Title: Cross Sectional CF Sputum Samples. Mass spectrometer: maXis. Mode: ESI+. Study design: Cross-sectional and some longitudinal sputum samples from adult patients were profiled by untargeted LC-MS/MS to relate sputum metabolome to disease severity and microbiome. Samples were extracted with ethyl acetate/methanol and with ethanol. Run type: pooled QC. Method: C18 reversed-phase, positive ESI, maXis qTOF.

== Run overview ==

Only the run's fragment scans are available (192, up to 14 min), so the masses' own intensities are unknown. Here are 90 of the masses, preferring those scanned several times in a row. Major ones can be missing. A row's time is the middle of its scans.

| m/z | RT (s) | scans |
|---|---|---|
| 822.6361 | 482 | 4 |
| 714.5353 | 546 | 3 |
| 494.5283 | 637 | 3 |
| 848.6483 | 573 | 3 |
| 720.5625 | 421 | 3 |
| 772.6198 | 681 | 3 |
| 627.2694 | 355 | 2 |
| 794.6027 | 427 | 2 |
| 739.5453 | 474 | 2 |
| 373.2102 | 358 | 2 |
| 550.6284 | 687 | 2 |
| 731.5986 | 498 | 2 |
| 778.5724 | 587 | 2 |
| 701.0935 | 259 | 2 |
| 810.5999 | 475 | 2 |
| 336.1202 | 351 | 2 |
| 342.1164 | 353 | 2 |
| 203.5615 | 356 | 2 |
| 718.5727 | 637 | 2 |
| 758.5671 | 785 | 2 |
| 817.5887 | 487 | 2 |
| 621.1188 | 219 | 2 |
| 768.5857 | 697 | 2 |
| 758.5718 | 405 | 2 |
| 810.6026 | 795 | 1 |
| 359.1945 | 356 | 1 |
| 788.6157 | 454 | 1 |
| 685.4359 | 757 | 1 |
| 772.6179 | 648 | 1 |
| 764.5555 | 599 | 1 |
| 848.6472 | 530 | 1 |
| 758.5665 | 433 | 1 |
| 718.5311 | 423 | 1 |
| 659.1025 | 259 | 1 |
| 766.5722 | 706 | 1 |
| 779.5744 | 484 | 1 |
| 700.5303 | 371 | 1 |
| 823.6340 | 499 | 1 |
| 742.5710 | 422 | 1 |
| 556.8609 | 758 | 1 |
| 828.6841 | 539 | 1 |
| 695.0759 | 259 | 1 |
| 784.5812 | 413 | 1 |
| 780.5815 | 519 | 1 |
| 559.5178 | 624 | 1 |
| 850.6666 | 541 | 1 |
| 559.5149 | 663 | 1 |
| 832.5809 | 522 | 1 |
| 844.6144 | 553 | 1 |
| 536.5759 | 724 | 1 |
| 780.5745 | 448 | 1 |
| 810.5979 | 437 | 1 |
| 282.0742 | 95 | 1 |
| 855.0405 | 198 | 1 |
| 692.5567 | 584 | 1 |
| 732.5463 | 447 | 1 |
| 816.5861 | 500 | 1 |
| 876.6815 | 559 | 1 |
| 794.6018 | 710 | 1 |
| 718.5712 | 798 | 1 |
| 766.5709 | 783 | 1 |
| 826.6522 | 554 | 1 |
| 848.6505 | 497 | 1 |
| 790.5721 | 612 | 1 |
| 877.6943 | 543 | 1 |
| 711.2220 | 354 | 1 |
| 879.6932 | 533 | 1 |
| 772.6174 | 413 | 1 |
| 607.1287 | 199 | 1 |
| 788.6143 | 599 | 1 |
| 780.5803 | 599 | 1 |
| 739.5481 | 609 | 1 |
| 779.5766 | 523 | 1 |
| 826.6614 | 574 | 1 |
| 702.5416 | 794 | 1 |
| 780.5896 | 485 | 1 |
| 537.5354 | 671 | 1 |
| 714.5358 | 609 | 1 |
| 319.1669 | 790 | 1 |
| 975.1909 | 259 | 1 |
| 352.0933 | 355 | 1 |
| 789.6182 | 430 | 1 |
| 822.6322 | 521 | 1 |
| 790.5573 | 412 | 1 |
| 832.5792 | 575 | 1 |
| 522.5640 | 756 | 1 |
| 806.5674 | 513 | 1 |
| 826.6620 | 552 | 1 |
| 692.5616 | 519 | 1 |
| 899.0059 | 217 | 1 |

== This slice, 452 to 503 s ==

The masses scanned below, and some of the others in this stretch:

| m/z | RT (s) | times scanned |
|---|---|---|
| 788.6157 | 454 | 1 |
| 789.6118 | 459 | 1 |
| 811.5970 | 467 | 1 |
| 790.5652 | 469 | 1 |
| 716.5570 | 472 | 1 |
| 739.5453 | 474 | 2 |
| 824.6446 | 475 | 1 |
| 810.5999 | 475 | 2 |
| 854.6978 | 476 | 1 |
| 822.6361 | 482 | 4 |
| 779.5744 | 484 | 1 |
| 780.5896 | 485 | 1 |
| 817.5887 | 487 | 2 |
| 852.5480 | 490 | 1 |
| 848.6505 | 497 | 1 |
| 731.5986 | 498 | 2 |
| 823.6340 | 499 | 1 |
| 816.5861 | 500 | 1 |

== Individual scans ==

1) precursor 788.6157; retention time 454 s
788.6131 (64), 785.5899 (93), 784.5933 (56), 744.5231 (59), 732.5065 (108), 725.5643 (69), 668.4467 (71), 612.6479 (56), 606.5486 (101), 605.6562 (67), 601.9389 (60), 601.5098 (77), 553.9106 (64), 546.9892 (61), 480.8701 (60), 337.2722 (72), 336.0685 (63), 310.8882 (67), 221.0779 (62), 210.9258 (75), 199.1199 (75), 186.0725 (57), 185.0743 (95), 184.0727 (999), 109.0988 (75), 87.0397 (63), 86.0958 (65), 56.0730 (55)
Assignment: Lipid: PC 36:1 (C44H86NO8P, [M+H]+).
Assigned peaks:
86.0958: C5H12N+
337.2722: C21H37O3+
605.6562: C42H85O+
606.5486: C38H72NO4+
612.6479: C43H82N+
788.6131: precursor

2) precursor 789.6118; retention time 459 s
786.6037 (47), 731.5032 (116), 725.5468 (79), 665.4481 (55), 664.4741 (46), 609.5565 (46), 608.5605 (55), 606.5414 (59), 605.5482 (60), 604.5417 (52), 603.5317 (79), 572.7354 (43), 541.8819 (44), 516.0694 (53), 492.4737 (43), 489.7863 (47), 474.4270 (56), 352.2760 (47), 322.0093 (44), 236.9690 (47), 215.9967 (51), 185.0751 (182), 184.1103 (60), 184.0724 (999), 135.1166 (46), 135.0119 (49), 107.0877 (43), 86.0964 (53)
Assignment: Likely formula C43H82NO8P ([M+NH4]+, ion C43H86N2O8P+). Class: Glycerophospholipids.
Assigned peaks:
86.0964: C5H12N+
135.1166: C10H15+
184.1103: C6H19NO3P+
608.5605: C38H74NO4+
725.5468: C42H78O7P+

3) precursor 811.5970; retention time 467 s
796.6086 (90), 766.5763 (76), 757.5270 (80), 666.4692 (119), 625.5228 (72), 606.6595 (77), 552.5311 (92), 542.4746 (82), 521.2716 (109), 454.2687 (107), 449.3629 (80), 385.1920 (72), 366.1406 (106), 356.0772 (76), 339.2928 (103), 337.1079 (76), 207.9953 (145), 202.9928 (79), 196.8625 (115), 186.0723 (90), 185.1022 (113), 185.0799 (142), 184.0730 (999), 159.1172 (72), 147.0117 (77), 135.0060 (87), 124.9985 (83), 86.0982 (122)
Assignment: Tentative composition C45H84N2O8P+.
Assigned peaks:
124.9985: C4HN2O3+
159.1172: C12H15+
185.0799: C9H13O4+
542.4746: C32H64NO5+
552.5311: C35H70NO3+
666.4692: C37H67N2O6P+•
766.5763: C44H81NO7P+ (loss of CH3NO)

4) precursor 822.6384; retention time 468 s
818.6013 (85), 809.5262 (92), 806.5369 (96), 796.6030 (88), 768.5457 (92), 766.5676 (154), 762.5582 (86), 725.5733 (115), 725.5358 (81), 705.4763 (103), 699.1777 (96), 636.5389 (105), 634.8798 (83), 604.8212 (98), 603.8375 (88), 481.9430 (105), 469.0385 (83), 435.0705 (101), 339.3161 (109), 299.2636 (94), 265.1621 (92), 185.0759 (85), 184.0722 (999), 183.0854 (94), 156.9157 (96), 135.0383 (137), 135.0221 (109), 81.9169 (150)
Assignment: Tentative composition C48H89NO7P+.

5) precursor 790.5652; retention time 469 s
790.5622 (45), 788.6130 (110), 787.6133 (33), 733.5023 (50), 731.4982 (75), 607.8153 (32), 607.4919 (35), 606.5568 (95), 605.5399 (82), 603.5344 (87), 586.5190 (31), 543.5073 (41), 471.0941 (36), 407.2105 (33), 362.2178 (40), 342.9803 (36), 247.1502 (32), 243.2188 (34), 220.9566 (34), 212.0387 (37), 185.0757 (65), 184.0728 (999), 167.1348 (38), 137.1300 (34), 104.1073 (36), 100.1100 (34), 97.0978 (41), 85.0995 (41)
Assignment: Tentative composition C44H82NNaO7P+. This ion alone may not settle the call.
Assigned peaks:
731.4982: C41H73NaO7P+ (loss of C3H9N)

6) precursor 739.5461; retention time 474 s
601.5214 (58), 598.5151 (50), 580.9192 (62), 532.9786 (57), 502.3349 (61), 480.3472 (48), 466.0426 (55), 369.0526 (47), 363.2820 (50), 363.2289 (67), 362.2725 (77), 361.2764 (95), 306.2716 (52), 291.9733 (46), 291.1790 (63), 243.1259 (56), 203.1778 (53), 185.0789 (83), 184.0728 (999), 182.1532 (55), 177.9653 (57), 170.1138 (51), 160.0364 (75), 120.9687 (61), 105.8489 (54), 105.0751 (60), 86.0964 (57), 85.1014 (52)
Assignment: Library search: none. Formula: undetermined. Fragments with one fitting formula: 86.0964 C5H12N+, 85.1014 C6H13+.

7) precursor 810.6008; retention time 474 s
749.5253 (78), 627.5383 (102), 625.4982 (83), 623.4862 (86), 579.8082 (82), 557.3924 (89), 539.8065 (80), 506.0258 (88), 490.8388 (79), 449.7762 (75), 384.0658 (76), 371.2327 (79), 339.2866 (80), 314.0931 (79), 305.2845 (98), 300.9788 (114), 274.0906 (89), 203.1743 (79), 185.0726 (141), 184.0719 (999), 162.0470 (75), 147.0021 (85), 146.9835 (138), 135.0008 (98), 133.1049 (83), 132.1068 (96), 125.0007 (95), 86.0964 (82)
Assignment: Likely formula C46H84NO8P ([M+H]+, ion C46H85NO8P+). Class: Glycerophospholipids.
Assigned peaks:
86.0964: C5H12N+
125.0007: C2H6O4P+
146.9835: C4H4O4P+
305.2845: C21H37O+
314.0931: C17H17NO3P+
371.2327: C20H36O4P+
625.4982: C37H70O5P+

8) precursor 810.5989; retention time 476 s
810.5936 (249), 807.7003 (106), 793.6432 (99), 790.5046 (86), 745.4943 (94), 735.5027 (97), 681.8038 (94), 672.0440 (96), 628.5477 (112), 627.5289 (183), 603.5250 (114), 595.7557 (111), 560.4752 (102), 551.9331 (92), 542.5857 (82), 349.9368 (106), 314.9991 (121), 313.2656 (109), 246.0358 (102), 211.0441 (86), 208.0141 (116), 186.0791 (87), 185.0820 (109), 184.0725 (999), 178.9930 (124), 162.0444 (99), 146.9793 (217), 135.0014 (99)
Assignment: Likely formula C46H84NO8P ([M+H]+, ion C46H85NO8P+). Class: Glycerophospholipids.
Assigned peaks:
185.0820: C9H13O4+
246.0358: C5H13NO8P+
810.5936: precursor

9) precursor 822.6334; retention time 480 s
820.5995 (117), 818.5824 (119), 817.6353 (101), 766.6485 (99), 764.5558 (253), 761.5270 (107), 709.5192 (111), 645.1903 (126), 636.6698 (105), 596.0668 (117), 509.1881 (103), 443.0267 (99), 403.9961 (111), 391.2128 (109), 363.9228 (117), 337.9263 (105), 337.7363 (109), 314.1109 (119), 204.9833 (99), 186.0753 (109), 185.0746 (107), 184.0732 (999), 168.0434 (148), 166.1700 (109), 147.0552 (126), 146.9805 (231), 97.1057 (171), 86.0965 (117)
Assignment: Tentative composition C48H89NO7P+.

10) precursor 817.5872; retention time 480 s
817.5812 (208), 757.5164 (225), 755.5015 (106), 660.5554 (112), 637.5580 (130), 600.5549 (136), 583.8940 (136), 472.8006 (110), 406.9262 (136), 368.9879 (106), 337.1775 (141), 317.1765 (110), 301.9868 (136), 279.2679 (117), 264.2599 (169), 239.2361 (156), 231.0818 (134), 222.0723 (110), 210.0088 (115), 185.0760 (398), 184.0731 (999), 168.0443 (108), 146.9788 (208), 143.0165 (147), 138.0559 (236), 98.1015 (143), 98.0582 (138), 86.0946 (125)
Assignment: Tentative composition C45H83N2NaO7P+. This ion alone may not settle the call.
Assigned peaks:
98.0582: C3H9NNaO+
138.0559: C7H8NO2+
168.0443: C11H6NO+
222.0723: C9H13NNaO4+
231.0818: C17H11O+
239.2361: C16H31O+
279.2679: C19H35O+
757.5164: C43H75NaO7P+ (loss of C2H8N2)
817.5812: precursor

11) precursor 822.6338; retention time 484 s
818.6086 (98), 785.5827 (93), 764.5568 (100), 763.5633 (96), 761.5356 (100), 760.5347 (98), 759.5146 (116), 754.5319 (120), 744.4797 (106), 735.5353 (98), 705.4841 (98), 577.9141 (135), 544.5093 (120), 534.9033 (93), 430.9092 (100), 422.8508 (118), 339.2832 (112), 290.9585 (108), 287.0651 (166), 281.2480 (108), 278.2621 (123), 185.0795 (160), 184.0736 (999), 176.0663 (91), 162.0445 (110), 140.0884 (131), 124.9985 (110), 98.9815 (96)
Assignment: Tentative composition C48H89NO7P+.
Assigned peaks:
281.2480: C18H33O2+
544.5093: C36H66NO2+
735.5353: C43H76O7P+ (loss of C5H13N)
763.5633: C45H80O7P+ (loss of C3H9N)
764.5568: C44H79NO7P+ (loss of C4H10)

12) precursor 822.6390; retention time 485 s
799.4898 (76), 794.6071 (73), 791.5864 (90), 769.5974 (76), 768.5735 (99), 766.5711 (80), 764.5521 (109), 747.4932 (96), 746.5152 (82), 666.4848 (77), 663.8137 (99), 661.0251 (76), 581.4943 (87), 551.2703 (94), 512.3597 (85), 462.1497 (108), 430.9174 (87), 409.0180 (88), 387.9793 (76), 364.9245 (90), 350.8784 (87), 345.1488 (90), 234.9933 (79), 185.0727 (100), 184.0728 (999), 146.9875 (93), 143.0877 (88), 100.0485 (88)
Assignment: Level 3: PC O-40:5 | C48H88NO7P | [M+H]+. Only the total of carbons and double bonds is known.
Assigned peaks:
666.4848: C38H69NO6P+
766.5711: C44H81NO7P+ (loss of C4H8)
794.6071: C46H85NO7P+ (loss of C2H4)

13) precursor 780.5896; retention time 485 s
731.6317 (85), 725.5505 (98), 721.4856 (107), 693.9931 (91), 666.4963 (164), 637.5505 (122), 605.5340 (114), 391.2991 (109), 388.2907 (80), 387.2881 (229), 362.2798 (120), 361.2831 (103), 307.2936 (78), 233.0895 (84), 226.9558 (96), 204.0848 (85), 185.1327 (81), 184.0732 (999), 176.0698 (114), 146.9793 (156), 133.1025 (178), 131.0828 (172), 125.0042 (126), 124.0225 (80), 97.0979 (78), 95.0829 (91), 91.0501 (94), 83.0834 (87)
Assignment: Tentative composition C45H83NO7P+.
Assigned peaks:
176.0698: C10H10NO2+
185.1327: C14H17+
362.2798: C19H41NO3P+
387.2881: C25H39O3+

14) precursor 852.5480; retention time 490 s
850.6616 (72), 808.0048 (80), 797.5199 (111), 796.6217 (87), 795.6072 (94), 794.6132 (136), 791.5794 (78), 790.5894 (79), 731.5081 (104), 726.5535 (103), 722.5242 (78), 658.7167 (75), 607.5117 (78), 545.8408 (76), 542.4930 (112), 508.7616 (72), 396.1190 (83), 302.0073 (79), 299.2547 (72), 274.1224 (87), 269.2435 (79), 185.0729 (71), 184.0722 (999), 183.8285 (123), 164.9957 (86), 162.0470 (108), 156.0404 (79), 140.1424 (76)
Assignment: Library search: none. Formula: undetermined. Fragments with one fitting formula: 140.1424 C9H18N+.

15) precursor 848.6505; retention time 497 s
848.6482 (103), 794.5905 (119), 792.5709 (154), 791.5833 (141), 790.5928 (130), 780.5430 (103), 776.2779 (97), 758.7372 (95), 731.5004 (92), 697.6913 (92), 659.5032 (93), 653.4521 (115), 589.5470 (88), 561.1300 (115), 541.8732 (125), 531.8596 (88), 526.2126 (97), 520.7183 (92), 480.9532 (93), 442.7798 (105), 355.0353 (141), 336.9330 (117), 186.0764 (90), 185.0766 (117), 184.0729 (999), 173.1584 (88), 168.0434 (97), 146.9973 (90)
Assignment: Level 3: PC O-42:6 | C50H90NO7P | [M+H]+. Sum composition; the individual chains are not resolved.
Assigned peaks:
168.0434: C11H6NO+
653.4521: C37H66O7P+
659.5032: C37H72O7P+
791.5833: C46H82NO7P+•
848.6482: precursor

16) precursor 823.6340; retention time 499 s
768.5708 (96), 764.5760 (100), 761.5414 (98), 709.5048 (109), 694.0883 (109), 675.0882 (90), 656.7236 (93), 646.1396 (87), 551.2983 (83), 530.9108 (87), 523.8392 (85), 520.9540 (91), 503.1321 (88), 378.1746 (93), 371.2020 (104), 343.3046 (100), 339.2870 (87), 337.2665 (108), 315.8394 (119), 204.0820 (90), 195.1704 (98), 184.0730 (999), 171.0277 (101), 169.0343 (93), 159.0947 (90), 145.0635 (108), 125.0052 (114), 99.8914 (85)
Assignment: Tentative composition C48H89NO7P+. What was isolated is the M+1 isotope of that ion.

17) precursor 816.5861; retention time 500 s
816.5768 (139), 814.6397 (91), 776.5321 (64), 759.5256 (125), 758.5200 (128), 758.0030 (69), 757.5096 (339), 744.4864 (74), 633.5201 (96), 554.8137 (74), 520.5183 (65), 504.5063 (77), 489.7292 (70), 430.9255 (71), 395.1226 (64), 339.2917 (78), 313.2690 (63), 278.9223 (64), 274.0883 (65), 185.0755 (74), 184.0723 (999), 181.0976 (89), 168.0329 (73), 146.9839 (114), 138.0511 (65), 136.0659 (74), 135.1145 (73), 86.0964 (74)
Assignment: Composition C46H84NNaO7P+; not identified further. Class: Glycerophospholipids. This ion alone may not settle the call.
Assigned peaks:
86.0964: C5H12N+
146.9839: C4H4O4P+
757.5096: C43H75NaO7P+ (loss of C3H9N)
758.5200: C43H76NaO7P+•
759.5256: C43H77NaO7P+ (loss of C3H7N)

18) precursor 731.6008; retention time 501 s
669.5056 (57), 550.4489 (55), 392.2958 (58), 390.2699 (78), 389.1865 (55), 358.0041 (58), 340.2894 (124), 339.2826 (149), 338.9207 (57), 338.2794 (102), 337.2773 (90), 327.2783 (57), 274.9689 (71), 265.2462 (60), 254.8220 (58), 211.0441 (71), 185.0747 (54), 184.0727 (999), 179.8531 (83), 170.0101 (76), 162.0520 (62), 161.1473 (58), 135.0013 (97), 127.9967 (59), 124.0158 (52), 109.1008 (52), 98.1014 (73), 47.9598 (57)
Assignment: Tentative composition C41H84N2O6P+.
Assigned peaks:
109.1008: C8H13+
124.0158: C2H7NO3P+
327.2783: C22H35N2+
338.2794: C17H41NO3P+
392.2958: C27H38NO+

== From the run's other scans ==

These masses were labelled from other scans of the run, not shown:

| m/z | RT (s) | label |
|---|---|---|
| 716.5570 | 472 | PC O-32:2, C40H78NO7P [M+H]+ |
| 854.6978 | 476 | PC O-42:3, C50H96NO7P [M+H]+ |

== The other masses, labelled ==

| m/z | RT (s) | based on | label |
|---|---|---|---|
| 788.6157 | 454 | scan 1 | PC 36:1, C44H86NO8P [M+H]+ |
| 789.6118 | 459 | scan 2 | probably C43H82NO8P [M+NH4]+ |
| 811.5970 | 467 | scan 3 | tentatively C45H84N2O8P+ |
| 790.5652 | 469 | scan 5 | tentatively C44H82NNaO7P+ |
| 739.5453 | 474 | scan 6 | not assigned |
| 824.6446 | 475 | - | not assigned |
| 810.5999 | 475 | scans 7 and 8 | probably C46H84NO8P [M+H]+ |
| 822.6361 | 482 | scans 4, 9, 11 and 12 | PC O-40:5, C48H88NO7P [M+H]+ |
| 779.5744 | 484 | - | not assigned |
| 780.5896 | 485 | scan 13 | tentatively C45H83NO7P+ |
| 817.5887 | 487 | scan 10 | tentatively C45H83N2NaO7P+ |
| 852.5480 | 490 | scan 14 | not assigned |
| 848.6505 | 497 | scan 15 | PC O-42:6, C50H90NO7P [M+H]+ |
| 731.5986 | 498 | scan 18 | tentatively C41H84N2O6P+ |
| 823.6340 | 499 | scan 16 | perhaps an isotope peak of C48H89NO7P+ |
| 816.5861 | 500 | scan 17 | probably C46H84NNaO7P+ |